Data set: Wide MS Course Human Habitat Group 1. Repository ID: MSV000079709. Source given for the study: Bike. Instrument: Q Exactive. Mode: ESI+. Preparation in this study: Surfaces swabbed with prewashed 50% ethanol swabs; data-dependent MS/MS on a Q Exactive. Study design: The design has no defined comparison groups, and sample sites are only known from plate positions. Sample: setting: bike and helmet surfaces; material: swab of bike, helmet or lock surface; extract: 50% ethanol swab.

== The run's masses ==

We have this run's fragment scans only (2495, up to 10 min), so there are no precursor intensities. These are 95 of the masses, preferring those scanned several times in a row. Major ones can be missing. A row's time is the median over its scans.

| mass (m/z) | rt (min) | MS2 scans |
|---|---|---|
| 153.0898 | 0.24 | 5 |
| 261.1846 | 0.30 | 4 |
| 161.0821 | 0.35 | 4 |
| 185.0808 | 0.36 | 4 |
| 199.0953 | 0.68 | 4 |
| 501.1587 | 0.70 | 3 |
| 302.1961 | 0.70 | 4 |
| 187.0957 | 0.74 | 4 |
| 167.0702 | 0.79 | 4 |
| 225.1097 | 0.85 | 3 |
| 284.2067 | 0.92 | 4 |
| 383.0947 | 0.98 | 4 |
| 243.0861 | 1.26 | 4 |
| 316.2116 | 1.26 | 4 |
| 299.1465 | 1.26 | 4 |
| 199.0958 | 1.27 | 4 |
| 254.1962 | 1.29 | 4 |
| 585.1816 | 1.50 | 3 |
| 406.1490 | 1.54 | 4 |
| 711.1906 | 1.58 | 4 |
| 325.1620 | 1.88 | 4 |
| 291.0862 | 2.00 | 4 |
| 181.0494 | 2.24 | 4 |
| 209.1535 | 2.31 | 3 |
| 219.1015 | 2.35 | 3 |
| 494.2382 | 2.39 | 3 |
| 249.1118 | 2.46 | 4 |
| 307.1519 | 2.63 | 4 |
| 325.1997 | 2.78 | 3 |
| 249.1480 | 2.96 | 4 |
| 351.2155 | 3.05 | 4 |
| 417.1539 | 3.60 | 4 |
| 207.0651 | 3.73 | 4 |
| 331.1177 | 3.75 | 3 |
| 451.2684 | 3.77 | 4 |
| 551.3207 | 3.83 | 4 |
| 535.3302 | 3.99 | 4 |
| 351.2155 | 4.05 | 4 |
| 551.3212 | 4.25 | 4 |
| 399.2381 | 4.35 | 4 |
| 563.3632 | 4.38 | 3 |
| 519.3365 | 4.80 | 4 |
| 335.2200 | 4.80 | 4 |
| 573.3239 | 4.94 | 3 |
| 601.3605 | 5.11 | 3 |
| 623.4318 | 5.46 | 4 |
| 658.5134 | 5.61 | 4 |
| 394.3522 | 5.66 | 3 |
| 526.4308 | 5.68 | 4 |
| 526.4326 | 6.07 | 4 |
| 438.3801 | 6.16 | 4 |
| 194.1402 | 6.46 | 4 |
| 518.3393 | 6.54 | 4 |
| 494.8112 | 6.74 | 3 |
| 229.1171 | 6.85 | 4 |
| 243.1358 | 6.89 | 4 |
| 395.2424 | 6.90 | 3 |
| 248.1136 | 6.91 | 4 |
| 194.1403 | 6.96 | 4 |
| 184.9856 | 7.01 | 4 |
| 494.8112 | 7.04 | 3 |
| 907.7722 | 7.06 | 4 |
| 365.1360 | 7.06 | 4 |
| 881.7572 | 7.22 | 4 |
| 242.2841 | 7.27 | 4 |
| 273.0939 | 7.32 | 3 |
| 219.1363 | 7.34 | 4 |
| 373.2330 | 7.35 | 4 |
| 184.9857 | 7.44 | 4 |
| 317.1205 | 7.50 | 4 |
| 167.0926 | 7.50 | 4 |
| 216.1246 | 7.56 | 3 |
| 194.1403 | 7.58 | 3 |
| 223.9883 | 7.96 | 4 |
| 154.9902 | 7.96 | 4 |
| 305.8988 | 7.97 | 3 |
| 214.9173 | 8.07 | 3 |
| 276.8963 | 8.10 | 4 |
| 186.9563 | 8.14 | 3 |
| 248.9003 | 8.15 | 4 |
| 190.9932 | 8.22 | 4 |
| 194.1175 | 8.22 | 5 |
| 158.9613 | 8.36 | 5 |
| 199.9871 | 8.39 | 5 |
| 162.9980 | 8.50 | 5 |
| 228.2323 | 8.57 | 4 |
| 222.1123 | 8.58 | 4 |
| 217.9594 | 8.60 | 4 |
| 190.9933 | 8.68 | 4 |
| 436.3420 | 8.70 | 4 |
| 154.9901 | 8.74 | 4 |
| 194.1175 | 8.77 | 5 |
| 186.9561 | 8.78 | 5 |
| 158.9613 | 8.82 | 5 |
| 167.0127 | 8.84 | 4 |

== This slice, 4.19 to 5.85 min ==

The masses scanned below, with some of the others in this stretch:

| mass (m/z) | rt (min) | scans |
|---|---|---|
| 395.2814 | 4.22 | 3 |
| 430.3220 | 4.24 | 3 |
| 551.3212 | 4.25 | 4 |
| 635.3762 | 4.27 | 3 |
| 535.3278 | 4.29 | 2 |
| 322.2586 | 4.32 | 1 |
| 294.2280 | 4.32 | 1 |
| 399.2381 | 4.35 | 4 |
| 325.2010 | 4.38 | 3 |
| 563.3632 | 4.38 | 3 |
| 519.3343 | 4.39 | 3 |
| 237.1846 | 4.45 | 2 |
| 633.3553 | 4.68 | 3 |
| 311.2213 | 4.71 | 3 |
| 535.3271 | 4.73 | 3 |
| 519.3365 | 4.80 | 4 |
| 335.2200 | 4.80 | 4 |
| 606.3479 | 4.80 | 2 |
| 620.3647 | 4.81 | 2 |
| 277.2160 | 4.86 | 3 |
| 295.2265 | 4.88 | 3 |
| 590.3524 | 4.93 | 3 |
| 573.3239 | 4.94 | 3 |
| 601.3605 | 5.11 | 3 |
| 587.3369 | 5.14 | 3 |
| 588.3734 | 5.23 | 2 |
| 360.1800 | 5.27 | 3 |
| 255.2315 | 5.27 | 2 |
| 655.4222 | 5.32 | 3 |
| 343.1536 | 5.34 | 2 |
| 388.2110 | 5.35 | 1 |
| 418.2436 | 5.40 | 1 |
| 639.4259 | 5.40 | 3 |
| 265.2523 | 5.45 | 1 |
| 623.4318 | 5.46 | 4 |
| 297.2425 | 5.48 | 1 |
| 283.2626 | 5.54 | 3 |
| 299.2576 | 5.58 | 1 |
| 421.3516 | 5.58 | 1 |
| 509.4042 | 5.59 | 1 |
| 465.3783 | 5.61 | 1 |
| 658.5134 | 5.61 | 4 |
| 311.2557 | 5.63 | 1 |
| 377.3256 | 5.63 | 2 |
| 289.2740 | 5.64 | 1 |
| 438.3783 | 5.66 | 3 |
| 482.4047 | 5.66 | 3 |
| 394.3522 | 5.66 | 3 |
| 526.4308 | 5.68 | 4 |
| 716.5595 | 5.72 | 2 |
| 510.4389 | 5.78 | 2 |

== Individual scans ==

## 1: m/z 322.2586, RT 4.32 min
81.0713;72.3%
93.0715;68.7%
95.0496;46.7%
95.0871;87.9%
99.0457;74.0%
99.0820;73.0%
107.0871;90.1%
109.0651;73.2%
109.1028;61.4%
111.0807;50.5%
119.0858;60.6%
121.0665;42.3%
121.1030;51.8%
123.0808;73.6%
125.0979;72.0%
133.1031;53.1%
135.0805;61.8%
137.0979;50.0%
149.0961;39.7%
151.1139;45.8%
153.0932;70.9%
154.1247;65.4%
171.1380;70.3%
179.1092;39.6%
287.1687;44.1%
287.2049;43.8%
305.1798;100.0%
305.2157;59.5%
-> Tentative composition C16H36NO5+. The call may need more than this one scan. Some main peaks are unassigned, so the spectrum may be mixed.

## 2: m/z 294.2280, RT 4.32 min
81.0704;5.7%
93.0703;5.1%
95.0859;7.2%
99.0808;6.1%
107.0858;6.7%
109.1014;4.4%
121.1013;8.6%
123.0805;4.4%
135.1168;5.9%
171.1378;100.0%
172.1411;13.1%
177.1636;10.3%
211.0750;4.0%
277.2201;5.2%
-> Composition C14H32NO5+; not identified further. This scan alone may not settle the call. Some main peaks are unassigned, so the spectrum may be mixed.

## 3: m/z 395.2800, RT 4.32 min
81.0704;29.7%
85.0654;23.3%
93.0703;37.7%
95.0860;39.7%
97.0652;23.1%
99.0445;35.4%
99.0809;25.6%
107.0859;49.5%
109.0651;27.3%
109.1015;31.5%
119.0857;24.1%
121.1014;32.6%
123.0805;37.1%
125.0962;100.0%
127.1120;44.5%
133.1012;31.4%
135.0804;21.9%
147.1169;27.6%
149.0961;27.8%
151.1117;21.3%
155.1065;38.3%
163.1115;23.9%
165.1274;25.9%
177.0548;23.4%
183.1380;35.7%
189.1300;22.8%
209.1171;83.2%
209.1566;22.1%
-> Tentative composition C23H39O5+. This scan alone may not settle the call.
Assigned peaks:
209.1171 C12H17O3+
183.1380 C11H19O2+
177.0548 C10H9O3+
165.1274 C11H17O+
163.1115 C11H15O+
155.1065 C9H15O2+
151.1117 C10H15O+
147.1169 C11H15+
127.1120 C8H15O+
119.0857 C9H11+
109.1015 C8H13+
109.0651 C7H9O+
107.0859 C8H11+
99.0809 C6H11O+
99.0445 C5H7O2+
97.0652 C6H9O+
95.0860 C7H11+
93.0703 C7H9+
85.0654 C5H9O+
81.0704 C6H9+

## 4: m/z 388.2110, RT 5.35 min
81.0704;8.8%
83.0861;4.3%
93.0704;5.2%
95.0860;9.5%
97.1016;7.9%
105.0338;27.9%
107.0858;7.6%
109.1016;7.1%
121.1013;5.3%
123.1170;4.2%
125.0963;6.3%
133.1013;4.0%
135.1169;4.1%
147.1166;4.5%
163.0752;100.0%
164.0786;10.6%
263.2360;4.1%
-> Composition C22H30NO5+; not identified further.
Assigned peaks:
163.0752 C10H11O2+
147.1166 C11H15+
135.1169 C10H15+
123.1170 C9H15+
109.1016 C8H13+
107.0858 C8H11+
105.0338 C7H5O+
97.1016 C7H13+
95.0860 C7H11+
93.0704 C7H9+
83.0861 C6H11+
81.0704 C6H9+

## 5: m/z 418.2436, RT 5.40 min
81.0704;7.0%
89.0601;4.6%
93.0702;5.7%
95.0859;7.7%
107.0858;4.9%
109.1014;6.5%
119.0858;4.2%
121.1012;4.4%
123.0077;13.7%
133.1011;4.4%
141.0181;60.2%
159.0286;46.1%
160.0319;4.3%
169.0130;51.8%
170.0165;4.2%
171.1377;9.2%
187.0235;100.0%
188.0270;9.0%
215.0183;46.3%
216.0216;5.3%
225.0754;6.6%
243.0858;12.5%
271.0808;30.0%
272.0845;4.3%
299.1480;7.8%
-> Likely formula C20H32O8 ([M+NH4]+, ion C20H36NO8+). Class: Carboxylic acids and derivatives.
Assigned peaks:
243.0858 C11H15O6+
225.0754 C11H13O5+
215.0183 C8H7O7+
187.0235 C7H7O6+
171.1377 C10H19O2+
169.0130 C7H5O5+
159.0286 C6H7O5+
141.0181 C6H5O4+
119.0858 C9H11+
109.1014 C8H13+
107.0858 C8H11+
95.0859 C7H11+
93.0702 C7H9+
89.0601 C4H9O2+
81.0704 C6H9+

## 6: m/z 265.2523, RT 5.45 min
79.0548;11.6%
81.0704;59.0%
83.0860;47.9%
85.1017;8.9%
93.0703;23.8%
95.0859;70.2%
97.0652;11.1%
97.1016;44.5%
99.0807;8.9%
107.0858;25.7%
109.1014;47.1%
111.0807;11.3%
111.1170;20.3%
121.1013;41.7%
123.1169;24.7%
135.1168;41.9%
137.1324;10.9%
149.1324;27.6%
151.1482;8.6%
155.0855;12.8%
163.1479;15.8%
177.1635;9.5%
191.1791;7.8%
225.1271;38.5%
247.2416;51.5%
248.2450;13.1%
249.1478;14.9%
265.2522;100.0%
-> Composition C18H33O+; not identified further.
Assigned peaks:
265.2522 C18H33O+ (precursor)
247.2416 C18H31+
191.1791 C14H23+
177.1635 C13H21+
163.1479 C12H19+
151.1482 C11H19+
149.1324 C11H17+
137.1324 C10H17+
135.1168 C10H15+
123.1169 C9H15+
111.1170 C8H15+
111.0807 C7H11O+
109.1014 C8H13+
107.0858 C8H11+
99.0807 C6H11O+
97.1016 C7H13+
97.0652 C6H9O+
95.0859 C7H11+
93.0703 C7H9+
85.1017 C6H13+
83.0860 C6H11+
81.0704 C6H9+
79.0548 C6H7+

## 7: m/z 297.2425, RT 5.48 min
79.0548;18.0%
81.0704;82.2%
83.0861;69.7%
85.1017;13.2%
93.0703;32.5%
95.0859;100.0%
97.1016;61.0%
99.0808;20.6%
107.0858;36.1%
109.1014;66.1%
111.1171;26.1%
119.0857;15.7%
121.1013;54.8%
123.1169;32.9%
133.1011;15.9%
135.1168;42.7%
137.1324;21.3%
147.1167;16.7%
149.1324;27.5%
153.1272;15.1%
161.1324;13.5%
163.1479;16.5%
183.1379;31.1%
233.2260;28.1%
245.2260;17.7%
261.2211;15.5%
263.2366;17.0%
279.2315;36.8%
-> Composition C18H33O3+; not identified further.
Assigned peaks:
279.2315 C18H31O2+
261.2211 C18H29O+
233.2260 C17H29+
183.1379 C11H19O2+
163.1479 C12H19+
161.1324 C12H17+
153.1272 C10H17O+
149.1324 C11H17+
147.1167 C11H15+
137.1324 C10H17+
135.1168 C10H15+
123.1169 C9H15+
119.0857 C9H11+
111.1171 C8H15+
109.1014 C8H13+
107.0858 C8H11+
99.0808 C6H11O+
97.1016 C7H13+
95.0859 C7H11+
93.0703 C7H9+
85.1017 C6H13+
83.0861 C6H11+
81.0704 C6H9+
79.0548 C6H7+

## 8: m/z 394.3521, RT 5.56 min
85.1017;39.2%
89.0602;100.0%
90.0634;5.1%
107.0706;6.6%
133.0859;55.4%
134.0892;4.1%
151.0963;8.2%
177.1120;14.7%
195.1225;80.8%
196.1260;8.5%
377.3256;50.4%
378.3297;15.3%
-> Likely formula C21H44O5 ([M+NH4]+, ion C21H48NO5+). Class: Organooxygen compounds.
Assigned peaks:
377.3256 C21H45O5+
195.1225 C8H19O5+
151.0963 C6H15O4+
107.0706 C4H11O3+
85.1017 C6H13+

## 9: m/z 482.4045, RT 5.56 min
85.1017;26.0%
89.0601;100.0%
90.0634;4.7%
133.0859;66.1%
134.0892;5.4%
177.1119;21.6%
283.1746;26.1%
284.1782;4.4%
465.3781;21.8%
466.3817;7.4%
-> Likely formula C25H52O7 ([M+NH4]+, ion C25H56NO7+). Class: Organooxygen compounds.
Assigned peaks:
465.3781 C25H53O7+
283.1746 C12H27O7+
85.1017 C6H13+

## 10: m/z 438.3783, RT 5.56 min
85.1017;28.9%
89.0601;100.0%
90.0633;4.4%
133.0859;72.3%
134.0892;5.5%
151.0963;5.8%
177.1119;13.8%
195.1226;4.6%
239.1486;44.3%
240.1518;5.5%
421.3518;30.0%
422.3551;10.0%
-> Likely formula C23H48O6 ([M+NH4]+, ion C23H52NO6+). Class: Organooxygen compounds.
Assigned peaks:
421.3518 C23H49O6+
239.1486 C10H23O6+
195.1226 C8H19O5+
151.0963 C6H15O4+
85.1017 C6H13+

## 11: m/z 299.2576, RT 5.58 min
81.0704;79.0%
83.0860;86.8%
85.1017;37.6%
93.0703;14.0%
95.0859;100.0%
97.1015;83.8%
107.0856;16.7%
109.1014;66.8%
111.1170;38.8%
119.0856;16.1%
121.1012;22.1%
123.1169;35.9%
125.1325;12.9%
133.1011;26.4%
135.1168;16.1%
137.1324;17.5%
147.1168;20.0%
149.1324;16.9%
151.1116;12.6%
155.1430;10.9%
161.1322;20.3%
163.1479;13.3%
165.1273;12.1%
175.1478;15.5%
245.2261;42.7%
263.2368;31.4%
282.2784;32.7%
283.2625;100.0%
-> Composition C18H35O3+; not identified further.
Assigned peaks:
263.2368 C18H31O+
245.2261 C18H29+
163.1479 C12H19+
161.1322 C12H17+
155.1430 C10H19O+
151.1116 C10H15O+
149.1324 C11H17+
147.1168 C11H15+
137.1324 C10H17+
135.1168 C10H15+
125.1325 C9H17+
123.1169 C9H15+
119.0856 C9H11+
111.1170 C8H15+
109.1014 C8H13+
107.0856 C8H11+
97.1015 C7H13+
95.0859 C7H11+
93.0703 C7H9+
85.1017 C6H13+
83.0860 C6H11+
81.0704 C6H9+

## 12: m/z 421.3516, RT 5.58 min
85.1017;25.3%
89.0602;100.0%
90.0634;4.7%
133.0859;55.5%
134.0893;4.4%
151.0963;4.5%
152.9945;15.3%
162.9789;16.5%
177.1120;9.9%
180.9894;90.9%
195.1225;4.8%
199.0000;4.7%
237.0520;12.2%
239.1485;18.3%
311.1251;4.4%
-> Comes out with scan 10, and the two masses fit one molecule, C23H48O6, as [M+NH4]+ there and [M+H]+ here. That would make the ion C23H49O6+.
Assigned peaks:
239.1485 C10H23O6+
195.1225 C8H19O5+
151.0963 C6H15O4+
85.1017 C6H13+

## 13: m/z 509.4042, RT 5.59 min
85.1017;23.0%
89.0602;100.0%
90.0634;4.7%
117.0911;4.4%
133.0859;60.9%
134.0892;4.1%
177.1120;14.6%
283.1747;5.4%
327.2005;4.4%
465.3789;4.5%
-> Likely formula C27H56O8 ([M+H]+, ion C27H57O8+). Class: Organooxygen compounds.
Chance of each structure for C27H56O8 [M+H]+:
0.13 CCCCCCCCCCCCCOCCOCCOCCOCCOCCOCCOCCO
0.09 CC(C)CCCCCCCCCCOCCOCCOCCOCCOCCOCCOCCO
0.78 not listed
Assigned peaks:
465.3789 C25H53O7+
327.2005 C14H31O8+
283.1747 C12H27O7+
117.0911 C6H13O2+
85.1017 C6H13+

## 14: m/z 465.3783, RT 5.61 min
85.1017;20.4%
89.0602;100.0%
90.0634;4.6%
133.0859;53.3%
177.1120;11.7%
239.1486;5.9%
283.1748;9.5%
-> Elutes with scan 9, and the two masses fit one molecule, C25H52O7, as [M+NH4]+ there and [M+H]+ here. The ion is then C25H53O7+.
Assigned peaks:
283.1748 C12H27O7+
239.1486 C10H23O6+
85.1017 C6H13+

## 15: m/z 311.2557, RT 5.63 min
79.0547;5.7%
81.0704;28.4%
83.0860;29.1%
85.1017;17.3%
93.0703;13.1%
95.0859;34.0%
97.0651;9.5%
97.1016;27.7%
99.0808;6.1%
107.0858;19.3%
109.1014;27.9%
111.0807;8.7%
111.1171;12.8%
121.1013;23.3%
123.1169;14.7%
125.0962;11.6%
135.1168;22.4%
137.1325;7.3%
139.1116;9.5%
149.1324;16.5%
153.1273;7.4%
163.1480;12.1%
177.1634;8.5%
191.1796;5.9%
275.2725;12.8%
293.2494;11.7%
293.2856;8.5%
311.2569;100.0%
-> Likely formula C17H36O3 ([M+Na]+, ion C17H36NaO3+). Another ion of the same compound would help confirm this.
Assigned peaks:
311.2569 C17H36NaO3+ (precursor)
191.1796 C14H23+
163.1480 C12H19+
153.1273 C10H17O+
149.1324 C11H17+
139.1116 C9H15O+
137.1325 C10H17+
135.1168 C10H15+
123.1169 C9H15+
111.1171 C8H15+
111.0807 C7H11O+
109.1014 C8H13+
107.0858 C8H11+
99.0808 C6H11O+
97.1016 C7H13+
97.0651 C6H9O+
95.0859 C7H11+
93.0703 C7H9+
85.1017 C6H13+
83.0860 C6H11+
81.0704 C6H9+
79.0547 C6H7+

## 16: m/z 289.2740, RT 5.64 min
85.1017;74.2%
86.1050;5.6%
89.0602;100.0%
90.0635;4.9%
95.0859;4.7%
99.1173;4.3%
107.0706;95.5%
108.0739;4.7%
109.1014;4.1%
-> Comes out with scan 15, and the two masses fit one molecule, C17H36O3, as [M+Na]+ there and [M+H]+ here. That would make the ion C17H37O3+.
Chance of each structure for C17H36O3 [M+H]+:
0.10 2-(2-tridecoxyethoxy)ethanol, CCCCCCCCCCCCCOCCOCCO
0.90 not listed
Assigned peaks:
109.1014 C8H13+
107.0706 C4H11O3+
99.1173 C7H15+
95.0859 C7H11+
85.1017 C6H13+

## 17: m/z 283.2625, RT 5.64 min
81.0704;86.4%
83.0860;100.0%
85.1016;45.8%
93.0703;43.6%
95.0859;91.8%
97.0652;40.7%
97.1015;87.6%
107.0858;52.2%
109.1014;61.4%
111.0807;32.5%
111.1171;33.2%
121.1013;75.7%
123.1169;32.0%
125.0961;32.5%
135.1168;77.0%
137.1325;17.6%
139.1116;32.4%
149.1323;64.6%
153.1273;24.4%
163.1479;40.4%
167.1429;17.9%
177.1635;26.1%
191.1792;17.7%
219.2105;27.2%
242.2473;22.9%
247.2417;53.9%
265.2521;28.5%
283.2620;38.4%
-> Tentative: FA 18:1 (C18H34O2, [M+H]+). Double-bond position and branching are not determined. (fatty acid).
Assigned peaks:
283.2620 C18H35O2+ (precursor)
265.2521 C18H33O+
247.2417 C18H31+
219.2105 C16H27+
167.1429 C11H19O+
149.1323 C11H17+
139.1116 C9H15O+
137.1325 C10H17+
135.1168 C10H15+
123.1169 C9H15+
111.1171 C8H15+
111.0807 C7H11O+
109.1014 C8H13+
107.0858 C8H11+
97.1015 C7H13+
97.0652 C6H9O+
95.0859 C7H11+
93.0703 C7H9+
85.1016 C6H13+
83.0860 C6H11+
81.0704 C6H9+

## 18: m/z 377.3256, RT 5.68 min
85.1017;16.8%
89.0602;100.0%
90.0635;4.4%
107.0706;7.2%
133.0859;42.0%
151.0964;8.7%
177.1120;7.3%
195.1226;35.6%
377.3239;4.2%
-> Comes out with scan 8, and the two masses fit one molecule, C21H44O5, as [M+NH4]+ there and [M+H]+ here. That would make the ion C21H45O5+.
Chance of each structure for C21H44O5 [M+H]+:
0.43 2-[2-[2-(2-tridecoxyethoxy)ethoxy]ethoxy]ethanol, CCCCCCCCCCCCCOCCOCCOCCOCCO
0.05 2-[2-[2-[2-(11-methyldodecoxy)ethoxy]ethoxy]ethoxy]ethanol, CC(C)CCCCCCCCCCOCCOCCOCCOCCO
0.52 not listed
Assigned peaks:
377.3239 C21H45O5+ (precursor)
195.1226 C8H19O5+
151.0964 C6H15O4+
107.0706 C4H11O3+
85.1017 C6H13+

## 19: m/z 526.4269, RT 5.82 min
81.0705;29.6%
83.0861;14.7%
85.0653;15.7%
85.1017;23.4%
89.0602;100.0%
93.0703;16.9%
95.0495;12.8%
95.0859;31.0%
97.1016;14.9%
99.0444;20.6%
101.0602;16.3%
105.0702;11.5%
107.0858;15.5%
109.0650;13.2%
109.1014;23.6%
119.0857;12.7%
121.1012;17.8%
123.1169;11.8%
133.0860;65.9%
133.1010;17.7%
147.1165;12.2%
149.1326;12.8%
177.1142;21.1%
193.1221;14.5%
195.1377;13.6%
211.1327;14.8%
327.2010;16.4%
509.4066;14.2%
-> By mass alone: 149.1326 C11H17+, 147.1165 C11H15+, 123.1169 C9H15+, 119.0857 C9H11+, 109.1014 C8H13+, 109.0650 C7H9O+, 107.0858 C8H11+, 105.0702 C8H9+, 101.0602 C5H9O2+, 99.0444 C5H7O2+, 97.1016 C7H13+, 95.0859 C7H11+, 95.0495 C6H7O+, 93.0703 C7H9+, 89.0602 C4H9O2+, 85.1017 C6H13+, 85.0653 C5H9O+, 83.0861 C6H11+, 81.0705 C6H9+.

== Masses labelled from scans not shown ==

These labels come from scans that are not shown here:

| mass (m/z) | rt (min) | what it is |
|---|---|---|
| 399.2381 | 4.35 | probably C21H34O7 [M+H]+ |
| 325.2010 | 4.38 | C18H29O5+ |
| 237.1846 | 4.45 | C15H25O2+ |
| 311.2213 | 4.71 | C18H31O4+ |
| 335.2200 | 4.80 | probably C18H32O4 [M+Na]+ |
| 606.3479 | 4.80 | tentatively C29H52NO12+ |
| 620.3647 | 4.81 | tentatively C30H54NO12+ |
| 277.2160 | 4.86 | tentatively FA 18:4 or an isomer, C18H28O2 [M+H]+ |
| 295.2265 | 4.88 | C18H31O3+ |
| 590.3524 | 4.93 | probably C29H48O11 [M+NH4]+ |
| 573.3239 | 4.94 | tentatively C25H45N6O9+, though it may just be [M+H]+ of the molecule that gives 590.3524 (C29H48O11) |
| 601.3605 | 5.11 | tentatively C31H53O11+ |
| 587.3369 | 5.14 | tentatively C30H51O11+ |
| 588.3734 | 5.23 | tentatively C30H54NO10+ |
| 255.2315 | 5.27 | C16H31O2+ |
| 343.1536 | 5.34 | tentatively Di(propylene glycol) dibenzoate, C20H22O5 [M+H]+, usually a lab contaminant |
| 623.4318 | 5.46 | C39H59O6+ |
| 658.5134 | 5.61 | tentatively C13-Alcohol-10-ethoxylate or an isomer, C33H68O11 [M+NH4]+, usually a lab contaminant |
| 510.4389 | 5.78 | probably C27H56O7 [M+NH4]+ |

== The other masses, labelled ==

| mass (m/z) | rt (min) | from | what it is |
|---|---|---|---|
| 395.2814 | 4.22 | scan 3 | tentatively C23H39O5+ |
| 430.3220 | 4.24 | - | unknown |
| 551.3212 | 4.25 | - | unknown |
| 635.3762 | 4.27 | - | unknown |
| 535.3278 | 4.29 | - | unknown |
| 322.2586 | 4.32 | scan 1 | tentatively C16H36NO5+ (the spectrum may be mixed) |
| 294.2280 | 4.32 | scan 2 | probably C14H32NO5+ (the spectrum may be mixed) |
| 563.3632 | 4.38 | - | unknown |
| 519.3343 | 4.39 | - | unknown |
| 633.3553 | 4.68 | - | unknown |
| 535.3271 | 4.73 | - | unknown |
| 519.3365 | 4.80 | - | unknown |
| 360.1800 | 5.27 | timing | probably [M+NH4]+ of the molecule that gives 343.1536 (tentatively Di(propylene glycol) dibenzoate), usually a lab contaminant |
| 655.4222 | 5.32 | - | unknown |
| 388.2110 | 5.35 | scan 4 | C22H30NO5+ |
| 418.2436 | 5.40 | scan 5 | probably C20H32O8 [M+NH4]+ |
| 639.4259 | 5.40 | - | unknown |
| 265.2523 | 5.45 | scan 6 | C18H33O+ |
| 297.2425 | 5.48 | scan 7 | C18H33O3+ |
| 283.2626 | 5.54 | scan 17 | tentatively FA 18:1 or an isomer, C18H34O2 [M+H]+ |
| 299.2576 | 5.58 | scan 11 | C18H35O3+ |
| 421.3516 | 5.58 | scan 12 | probably C23H48O6 [M+H]+, in a PEG-type series, so probably a contaminant |
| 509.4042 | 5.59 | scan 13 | probably C27H56O8 [M+H]+, in a PEG-type series, so probably a contaminant |
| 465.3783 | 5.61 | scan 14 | probably C25H52O7 [M+H]+, in a PEG-type series, so probably a contaminant |
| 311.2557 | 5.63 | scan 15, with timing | probably [M+Na]+ of the molecule that gives 289.2740 (C17H36O3), in a PEG-type series, so probably a contaminant |
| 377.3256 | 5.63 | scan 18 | probably C21H44O5 [M+H]+, in a PEG-type series, so probably a contaminant |
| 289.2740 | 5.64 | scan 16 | probably C17H36O3 [M+H]+, in a PEG-type series, so probably a contaminant |
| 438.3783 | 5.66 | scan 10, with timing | probably [M+NH4]+ of the molecule that gives 421.3516 (C23H48O6), in a PEG-type series, so probably a contaminant |
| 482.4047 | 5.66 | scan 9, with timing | probably [M+NH4]+ of the molecule that gives 465.3783 (C25H52O7), in a PEG-type series, so probably a contaminant |
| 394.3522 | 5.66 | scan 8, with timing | probably [M+NH4]+ of the molecule that gives 377.3256 (C21H44O5), in a PEG-type series, so probably a contaminant |
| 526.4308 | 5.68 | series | likely a PEG-type polymer or detergent, one of a series 44.026 Da apart in neutral mass |
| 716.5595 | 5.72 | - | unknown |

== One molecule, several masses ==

- At 5.34 min, 2 masses probably come from one molecule, tentatively Di(propylene glycol) dibenzoate (C20H22O5), usually a lab contaminant: 343.1536 [M+H]+ and 360.1800 [M+NH4]+.
- At 5.58 min, 2 masses probably come from one molecule, C23H48O6, in a PEG-type series, so probably a contaminant: 421.3516 [M+H]+ and 438.3783 [M+NH4]+.
- At 5.61 min, 2 masses probably come from one molecule, C25H52O7, in a PEG-type series, so probably a contaminant: 465.3783 [M+H]+ and 482.4047 [M+NH4]+.
- At 5.63 min, 2 masses probably come from one molecule, C21H44O5, in a PEG-type series, so probably a contaminant: 377.3256 [M+H]+ and 394.3522 [M+NH4]+.
- At 5.64 min, 2 masses probably come from one molecule, C17H36O3, in a PEG-type series, so probably a contaminant: 289.2740 [M+H]+ and 311.2557 [M+Na]+.